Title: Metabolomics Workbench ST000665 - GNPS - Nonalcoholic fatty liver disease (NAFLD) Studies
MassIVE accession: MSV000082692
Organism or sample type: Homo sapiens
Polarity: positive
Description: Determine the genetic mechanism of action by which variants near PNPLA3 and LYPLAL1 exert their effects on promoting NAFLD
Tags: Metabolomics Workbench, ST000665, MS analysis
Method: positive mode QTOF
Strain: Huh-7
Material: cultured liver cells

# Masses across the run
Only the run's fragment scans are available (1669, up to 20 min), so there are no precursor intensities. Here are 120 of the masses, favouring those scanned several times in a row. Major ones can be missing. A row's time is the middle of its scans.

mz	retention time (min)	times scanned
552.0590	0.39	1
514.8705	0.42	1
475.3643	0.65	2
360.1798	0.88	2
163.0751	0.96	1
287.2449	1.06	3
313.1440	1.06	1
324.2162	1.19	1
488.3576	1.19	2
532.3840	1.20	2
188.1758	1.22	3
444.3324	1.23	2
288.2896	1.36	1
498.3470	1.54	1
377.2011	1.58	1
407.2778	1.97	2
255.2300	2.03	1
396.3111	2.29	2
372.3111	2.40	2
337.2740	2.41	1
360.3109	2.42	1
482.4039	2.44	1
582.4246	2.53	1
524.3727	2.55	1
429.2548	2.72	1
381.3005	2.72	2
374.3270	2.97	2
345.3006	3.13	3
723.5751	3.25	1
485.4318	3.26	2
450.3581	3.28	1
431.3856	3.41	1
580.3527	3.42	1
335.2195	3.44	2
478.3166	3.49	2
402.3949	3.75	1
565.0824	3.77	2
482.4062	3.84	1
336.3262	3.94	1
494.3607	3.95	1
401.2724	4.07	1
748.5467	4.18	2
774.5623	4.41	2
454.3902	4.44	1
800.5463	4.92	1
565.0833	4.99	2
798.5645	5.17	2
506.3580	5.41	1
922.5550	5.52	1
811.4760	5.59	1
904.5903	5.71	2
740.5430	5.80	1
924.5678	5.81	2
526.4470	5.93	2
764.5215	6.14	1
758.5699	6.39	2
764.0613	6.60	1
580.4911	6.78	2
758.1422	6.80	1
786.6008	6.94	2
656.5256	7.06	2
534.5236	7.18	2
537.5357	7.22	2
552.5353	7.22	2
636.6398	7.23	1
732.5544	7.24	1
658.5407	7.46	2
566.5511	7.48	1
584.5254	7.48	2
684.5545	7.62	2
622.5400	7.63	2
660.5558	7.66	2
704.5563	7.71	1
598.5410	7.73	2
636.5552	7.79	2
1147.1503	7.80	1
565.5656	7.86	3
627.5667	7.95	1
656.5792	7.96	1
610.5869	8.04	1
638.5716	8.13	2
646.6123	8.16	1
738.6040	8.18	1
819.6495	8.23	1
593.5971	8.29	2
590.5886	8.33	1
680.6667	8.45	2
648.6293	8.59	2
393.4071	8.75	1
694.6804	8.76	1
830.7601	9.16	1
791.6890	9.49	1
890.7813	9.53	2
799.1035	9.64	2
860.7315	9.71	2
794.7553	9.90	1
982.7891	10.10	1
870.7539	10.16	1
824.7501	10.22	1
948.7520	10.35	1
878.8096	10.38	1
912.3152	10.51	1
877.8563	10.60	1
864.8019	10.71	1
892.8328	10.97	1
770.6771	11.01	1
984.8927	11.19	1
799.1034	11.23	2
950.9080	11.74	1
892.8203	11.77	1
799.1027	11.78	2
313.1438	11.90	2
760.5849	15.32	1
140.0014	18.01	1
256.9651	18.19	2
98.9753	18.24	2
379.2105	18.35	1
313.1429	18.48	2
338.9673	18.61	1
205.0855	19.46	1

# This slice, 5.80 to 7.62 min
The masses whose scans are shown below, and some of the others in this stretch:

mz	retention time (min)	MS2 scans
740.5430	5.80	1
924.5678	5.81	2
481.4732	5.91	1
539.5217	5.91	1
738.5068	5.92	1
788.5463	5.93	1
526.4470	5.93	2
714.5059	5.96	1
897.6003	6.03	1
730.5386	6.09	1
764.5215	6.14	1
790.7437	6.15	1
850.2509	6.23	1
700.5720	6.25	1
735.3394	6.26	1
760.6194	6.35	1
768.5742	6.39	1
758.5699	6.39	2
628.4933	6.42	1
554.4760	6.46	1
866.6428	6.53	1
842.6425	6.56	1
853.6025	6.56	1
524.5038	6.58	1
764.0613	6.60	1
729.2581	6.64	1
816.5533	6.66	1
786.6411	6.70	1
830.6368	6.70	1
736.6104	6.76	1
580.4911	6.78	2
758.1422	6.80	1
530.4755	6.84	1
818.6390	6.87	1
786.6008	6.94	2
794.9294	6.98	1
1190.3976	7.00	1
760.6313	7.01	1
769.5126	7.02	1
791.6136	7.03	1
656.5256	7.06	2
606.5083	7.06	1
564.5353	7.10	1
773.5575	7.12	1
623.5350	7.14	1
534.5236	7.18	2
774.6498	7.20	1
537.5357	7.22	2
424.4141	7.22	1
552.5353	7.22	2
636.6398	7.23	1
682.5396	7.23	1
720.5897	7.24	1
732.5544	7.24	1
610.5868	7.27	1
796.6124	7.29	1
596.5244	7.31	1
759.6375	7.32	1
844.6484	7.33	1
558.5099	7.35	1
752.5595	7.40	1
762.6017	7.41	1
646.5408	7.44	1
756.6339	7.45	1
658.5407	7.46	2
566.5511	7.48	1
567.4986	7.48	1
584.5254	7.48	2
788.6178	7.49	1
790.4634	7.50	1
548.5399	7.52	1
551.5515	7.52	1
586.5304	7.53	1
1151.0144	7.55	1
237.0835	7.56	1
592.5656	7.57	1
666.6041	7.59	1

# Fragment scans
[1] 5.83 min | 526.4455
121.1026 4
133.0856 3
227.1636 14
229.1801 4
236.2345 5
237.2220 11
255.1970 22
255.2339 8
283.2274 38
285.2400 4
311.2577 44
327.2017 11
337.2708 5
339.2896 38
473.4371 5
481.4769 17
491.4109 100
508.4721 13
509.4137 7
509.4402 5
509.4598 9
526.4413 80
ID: Assigned ions: 491.4109 C31H55O4+, 339.2896 C21H39O3+, 311.2577 C19H35O3+. Fragments are those of a diacylglycerol. Mass fits DG 28:2, C31H56O5, as [M+NH4]+.

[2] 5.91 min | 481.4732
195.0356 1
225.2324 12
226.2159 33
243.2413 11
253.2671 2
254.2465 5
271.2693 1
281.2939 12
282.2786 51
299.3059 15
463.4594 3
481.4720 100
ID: Fragments: 299.3059 C18H39N2O+, 282.2786 C18H36NO+, 226.2159 C14H28NO+, 225.2324 C14H29N2+. Ion C30H61N2O2+, likely [M+H]+ of C30H60N2O2; structure open. Estimated probability 0.95.
Chance of each structure for C30H60N2O2 [M+H]+:
CCCCCCCCCCCCCCCC(=O)NCCNC(=O)CCCCCCCCCCC (in silico), p=0.18
other, p=0.82

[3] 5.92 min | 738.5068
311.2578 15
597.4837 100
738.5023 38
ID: [M+H]+ of PE 36:5, C41H72NO8P (rule-based lipid annotation).

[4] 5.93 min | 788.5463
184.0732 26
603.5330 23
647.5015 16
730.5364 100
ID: Fragments: 730.5364 C40H77NO8P+, 647.5015 C36H72O7P+, 603.5330 C39H71O4+, 184.0732 C5H15NO4P+. Ion C42H79NO10P+, likely [M+H]+ of C42H78NO10P; structure open. Estimated probability 0.97. Class: Glycerophospholipids.

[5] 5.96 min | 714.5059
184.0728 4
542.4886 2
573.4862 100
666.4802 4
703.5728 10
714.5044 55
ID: Lipid: PE 34:3 (C39H72NO8P, [M+H]+).

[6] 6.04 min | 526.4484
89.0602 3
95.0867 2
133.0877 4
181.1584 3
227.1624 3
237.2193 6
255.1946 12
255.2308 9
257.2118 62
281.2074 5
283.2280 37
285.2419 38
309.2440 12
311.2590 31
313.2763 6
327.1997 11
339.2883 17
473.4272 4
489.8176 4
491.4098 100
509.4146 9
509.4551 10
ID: Fragments: 491.4098 C31H55O4+, 285.2419 C17H33O3+, 257.2118 C15H29O3+. Lipid: DG 28:2 (C31H56O5, [M+NH4]+).

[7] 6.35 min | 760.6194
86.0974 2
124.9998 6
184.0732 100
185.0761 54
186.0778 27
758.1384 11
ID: Fragments: 184.0732 C5H15NO4P+, 124.9998 C2H6O4P+. [M+H]+ of PC O-35:1, C43H86NO7P (rule-based lipid annotation).

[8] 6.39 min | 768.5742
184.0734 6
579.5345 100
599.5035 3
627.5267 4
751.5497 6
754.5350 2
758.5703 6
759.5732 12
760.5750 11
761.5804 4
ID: Peaks explained: 751.5497 C40H80O10P+, 579.5345 C37H71O4+. [M+NH4]+ of PG 34:0, C40H79O10P (rule-based lipid annotation). Only the total of carbons and double bonds is known.

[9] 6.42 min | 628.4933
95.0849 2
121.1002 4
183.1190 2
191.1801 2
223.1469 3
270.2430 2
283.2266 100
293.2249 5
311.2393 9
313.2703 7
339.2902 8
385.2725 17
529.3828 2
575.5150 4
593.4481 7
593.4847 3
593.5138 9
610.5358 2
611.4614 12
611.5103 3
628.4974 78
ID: Peaks explained: 385.2725 C25H37O3+, 311.2393 C22H31O+, 283.2266 C17H31O3+. Ion formula probably C39H66NO5+.

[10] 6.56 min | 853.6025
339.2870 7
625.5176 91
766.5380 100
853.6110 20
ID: Ion formula probably C47H86N2O9P+.

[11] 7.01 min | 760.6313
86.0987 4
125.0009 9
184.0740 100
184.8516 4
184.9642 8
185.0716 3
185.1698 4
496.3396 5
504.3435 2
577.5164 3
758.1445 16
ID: Assigned product ions: 184.0740 C5H15NO4P+, 125.0009 C2H6O4P+. Ion C42H87N3O6P+, likely [M+NH4]+ of C42H83N2O6P; structure open. Estimated probability 0.82.

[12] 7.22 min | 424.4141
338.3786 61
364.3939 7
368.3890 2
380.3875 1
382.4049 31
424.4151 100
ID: Peaks explained: 382.4049 C25H52NO+, 364.3939 C25H50N+, 338.3786 C23H48N+. Composition C27H54NO2+; not identified further. Estimated probability 0.98.

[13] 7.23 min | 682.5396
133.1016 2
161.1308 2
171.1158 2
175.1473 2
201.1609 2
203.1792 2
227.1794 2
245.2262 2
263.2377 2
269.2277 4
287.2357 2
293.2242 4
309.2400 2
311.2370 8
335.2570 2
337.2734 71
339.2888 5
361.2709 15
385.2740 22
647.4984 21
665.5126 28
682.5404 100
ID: Fragments: 665.5126 C43H69O5+, 385.2740 C25H37O3+, 339.2888 C21H39O3+, 337.2734 C21H37O3+, 311.2370 C22H31O+, 269.2277 C20H29+. Ion formula probably C43H72NO5+.

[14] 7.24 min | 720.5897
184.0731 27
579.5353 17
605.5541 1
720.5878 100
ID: Peaks explained: 605.5541 C39H73O4+, 579.5353 C37H71O4+, 184.0731 C5H15NO4P+. Ion C40H83NO7P+, likely [M+H]+ of C40H82NO7P; structure open. Estimated probability 0.81. Class: Glycerophospholipids.

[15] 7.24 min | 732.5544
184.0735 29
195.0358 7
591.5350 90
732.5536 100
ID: Composition C40H79NO8P+; not identified further. Estimated probability 0.97. Class: Glycerophospholipids.

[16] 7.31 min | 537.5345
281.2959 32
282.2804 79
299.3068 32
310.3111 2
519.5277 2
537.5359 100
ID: Assigned product ions: 299.3068 C18H39N2O+, 282.2804 C18H36NO+, 281.2959 C18H37N2+. Composition C34H69N2O2+; not identified further. Estimated probability 1.00. Class: Fatty Acyls.

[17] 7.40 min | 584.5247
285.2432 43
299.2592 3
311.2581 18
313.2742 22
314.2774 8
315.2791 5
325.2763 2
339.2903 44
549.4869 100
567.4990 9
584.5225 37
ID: Fragment formulas: 549.4869 C35H65O4+, 339.2903 C21H39O3+, 313.2742 C19H37O3+, 285.2432 C17H33O3+. Lipid: DG 32:1 (C35H66O5, [M+NH4]+).

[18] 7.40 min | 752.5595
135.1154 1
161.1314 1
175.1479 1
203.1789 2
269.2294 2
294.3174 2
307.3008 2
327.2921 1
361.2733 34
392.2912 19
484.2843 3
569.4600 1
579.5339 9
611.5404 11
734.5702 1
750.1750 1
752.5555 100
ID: Peaks explained: 611.5404 C41H71O3+, 579.5339 C37H71O4+, 392.2912 C20H43NO4P+, 361.2733 C23H37O3+. Lipid PE O-38:5 (C43H78NO7P, [M+H]+); chains and positions are not fixed. Estimated probability 0.97.

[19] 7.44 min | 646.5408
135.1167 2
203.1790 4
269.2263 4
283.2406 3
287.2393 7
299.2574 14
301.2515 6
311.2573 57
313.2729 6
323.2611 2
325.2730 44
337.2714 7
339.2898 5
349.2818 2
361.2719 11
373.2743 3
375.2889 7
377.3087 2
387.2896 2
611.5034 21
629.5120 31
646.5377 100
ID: Ion C40H72NO5+, likely [M+NH4]+ of C40H68O5; structure open. Estimated probability 0.80. Class: Glycerolipids.

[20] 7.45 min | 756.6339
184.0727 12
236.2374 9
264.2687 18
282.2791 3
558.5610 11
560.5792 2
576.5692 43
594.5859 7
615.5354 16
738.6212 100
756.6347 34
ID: Assigned ions: 576.5692 C38H74NO2+, 558.5610 C38H72NO+, 264.2687 C18H34N+. Composition C44H86NO8+; not identified further.

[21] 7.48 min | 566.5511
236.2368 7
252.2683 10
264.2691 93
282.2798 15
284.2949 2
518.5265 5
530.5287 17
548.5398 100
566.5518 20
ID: Fragment formulas: 548.5398 C36H70NO2+, 530.5287 C36H68NO+, 282.2798 C18H36NO+, 264.2691 C18H34N+. [M+H]+ of Cer 18:1;O2/18:0, C36H71NO3 (rule-based lipid annotation).

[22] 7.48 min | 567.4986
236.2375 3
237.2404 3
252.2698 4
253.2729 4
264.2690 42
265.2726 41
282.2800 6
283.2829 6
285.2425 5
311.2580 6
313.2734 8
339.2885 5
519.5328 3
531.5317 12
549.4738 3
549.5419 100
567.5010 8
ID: Elutes with scan 17, and the two masses fit one molecule, C35H66O5, as [M+NH4]+ there and [M+H]+ here. That would make the ion C35H67O5+.

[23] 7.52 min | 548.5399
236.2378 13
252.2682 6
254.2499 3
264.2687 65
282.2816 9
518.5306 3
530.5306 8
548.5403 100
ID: Comes out with scan 21, and the two masses fit one molecule, C36H71NO3, as [M+H]+ there and [M+H-H2O]+ here. That would make the ion C36H70NO2+.

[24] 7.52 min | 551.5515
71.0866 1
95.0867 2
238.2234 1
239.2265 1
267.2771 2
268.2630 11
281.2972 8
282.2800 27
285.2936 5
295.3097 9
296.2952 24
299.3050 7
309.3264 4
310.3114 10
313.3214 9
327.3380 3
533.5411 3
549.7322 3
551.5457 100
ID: Fragments: 313.3214 C19H41N2O+, 310.3114 C20H40NO+, 296.2952 C19H38NO+, 295.3097 C19H39N2+, 282.2800 C18H36NO+, 268.2630 C17H34NO+. Tentatively N-[2-(hexadecanoylamino)ethyl]heptadecanamide, CCCCCCCCCCCCCCCCC(=O)NCCNC(=O)CCCCCCCCCCCCCCC or a related isomer (C35H70N2O2, [M+H]+). Estimated probability 0.57. Class: Fatty Acyls.

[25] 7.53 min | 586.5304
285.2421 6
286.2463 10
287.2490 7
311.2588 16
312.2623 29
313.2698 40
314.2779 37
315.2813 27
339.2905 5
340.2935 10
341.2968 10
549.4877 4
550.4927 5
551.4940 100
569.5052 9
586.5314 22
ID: Ion formula probably C35H70NO5+. The selected precursor is its M+2 isotope peak.

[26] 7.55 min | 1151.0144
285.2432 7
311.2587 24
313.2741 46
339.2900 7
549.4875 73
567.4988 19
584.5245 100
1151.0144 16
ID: Comes out with scan 17, and together they fit one molecule, C35H66O5, as [M+NH4]+ there and [2M+NH4]+ here. So this ion is probably C70H136NO10+.

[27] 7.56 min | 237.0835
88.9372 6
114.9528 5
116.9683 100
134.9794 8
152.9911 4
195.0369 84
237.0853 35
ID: Likely inorganic or metal-containing ion. Estimated probability 0.93.

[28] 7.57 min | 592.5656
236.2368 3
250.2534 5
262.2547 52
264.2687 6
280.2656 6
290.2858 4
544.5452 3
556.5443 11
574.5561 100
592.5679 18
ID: Fragments: 574.5561 C38H72NO2+, 556.5443 C38H70NO+, 264.2687 C18H34N+, 262.2547 C18H32N+. A weak lead: Cer 38:2;O2, C38H73NO3, [M+H]+. Estimated probability 0.59.

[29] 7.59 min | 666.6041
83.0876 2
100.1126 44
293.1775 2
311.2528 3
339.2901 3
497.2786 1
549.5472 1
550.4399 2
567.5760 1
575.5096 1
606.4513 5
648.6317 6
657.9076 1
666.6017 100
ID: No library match. Ranked ion formulas (unconfirmed): C41H80NO5+, score 0.54. Low-mass fragments fit 100.1126 C6H14N+.

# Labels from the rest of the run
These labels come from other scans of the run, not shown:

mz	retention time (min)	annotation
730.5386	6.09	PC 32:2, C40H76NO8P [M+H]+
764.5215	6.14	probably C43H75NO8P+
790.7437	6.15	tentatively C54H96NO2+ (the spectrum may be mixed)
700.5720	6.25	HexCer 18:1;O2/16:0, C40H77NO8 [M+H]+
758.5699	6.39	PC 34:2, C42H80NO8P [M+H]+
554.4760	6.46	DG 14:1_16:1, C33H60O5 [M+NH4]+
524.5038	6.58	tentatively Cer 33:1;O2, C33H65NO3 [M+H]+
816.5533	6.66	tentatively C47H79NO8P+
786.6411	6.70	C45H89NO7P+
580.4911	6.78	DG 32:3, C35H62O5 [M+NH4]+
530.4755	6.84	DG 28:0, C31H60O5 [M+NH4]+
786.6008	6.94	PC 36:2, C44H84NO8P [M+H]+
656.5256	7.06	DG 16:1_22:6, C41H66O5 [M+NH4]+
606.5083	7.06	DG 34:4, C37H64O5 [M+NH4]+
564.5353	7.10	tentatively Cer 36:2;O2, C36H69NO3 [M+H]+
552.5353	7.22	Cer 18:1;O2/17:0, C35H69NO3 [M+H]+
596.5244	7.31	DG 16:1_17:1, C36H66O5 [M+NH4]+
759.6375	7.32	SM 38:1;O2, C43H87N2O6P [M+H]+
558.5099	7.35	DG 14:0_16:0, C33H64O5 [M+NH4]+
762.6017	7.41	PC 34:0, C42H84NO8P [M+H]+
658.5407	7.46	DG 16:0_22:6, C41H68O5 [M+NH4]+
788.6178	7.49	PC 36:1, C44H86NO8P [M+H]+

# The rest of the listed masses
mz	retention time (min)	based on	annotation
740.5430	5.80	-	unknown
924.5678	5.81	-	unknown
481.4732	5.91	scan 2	probably C30H60N2O2 [M+H]+
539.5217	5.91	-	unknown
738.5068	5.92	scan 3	PE 36:5, C41H72NO8P [M+H]+
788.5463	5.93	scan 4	probably C42H78NO10P [M+H]+
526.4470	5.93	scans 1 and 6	DG 28:2, C31H56O5 [M+NH4]+
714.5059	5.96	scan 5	PE 34:3, C39H72NO8P [M+H]+
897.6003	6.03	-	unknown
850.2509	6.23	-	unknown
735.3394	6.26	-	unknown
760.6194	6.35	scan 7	PC O-35:1, C43H86NO7P [M+H]+
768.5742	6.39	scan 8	PG 34:0 or its isomer BMP, C40H79O10P [M+NH4]+
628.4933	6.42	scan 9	tentatively C39H66NO5+
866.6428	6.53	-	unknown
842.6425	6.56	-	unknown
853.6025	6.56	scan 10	tentatively C47H86N2O9P+
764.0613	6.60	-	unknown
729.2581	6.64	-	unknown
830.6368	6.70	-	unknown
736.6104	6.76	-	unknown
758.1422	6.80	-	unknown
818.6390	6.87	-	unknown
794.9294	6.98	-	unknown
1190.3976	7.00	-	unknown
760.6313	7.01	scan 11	probably C42H83N2O6P [M+NH4]+
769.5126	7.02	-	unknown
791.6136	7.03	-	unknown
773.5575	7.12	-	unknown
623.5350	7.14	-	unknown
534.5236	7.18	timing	probably [M+H-H2O]+ of the molecule that gives 552.5353 (Cer 18:1;O2/17:0)
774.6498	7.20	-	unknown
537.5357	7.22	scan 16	C34H69N2O2+
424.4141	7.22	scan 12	C27H54NO2+
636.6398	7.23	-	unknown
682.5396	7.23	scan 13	tentatively C43H72NO5+
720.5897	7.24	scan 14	probably C40H82NO7P [M+H]+
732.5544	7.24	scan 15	C40H79NO8P+
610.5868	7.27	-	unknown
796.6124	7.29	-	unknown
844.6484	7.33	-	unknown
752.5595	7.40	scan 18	PE O-38:5, C43H78NO7P [M+H]+
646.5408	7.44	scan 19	probably C40H68O5 [M+NH4]+
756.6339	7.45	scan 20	probably C44H86NO8+
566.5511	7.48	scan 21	Cer 18:1;O2/18:0, C36H71NO3 [M+H]+
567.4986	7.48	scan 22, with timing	probably [M+H]+ of the molecule that gives 584.5254 (DG 32:1)
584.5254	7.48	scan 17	DG 32:1, C35H66O5 [M+NH4]+
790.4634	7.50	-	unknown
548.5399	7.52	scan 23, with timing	probably [M+H-H2O]+ of the molecule that gives 566.5511 (Cer 18:1;O2/18:0)
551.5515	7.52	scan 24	tentatively N-[2-(hexadecanoylamino)ethyl]heptadecanamide or an isomer, C35H70N2O2 [M+H]+, usually a lab contaminant
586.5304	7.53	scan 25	perhaps an isotope peak of C35H70NO5+
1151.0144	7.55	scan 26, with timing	probably [2M+NH4]+ of the molecule that gives 584.5254 (DG 32:1)
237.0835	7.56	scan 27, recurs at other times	probably an inorganic or metal-containing ion (perhaps background, or a peak's tail)
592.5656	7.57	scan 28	tentatively Cer 38:2;O2, C38H73NO3 [M+H]+
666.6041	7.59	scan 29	unknown

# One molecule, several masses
- At 7.22 min, 2 masses probably come from one molecule, Cer 18:1;O2/17:0 (C35H69NO3): 552.5353 [M+H]+ and 534.5236 [M+H-H2O]+.
- At 7.48 min, 2 masses probably come from one molecule, Cer 18:1;O2/18:0 (C36H71NO3): 566.5511 [M+H]+ and 548.5399 [M+H-H2O]+.
- At 7.48 min, 3 masses probably come from one molecule, DG 32:1 (C35H66O5): 584.5254 [M+NH4]+, 567.4986 [M+H]+ and 1151.0144 [2M+NH4]+.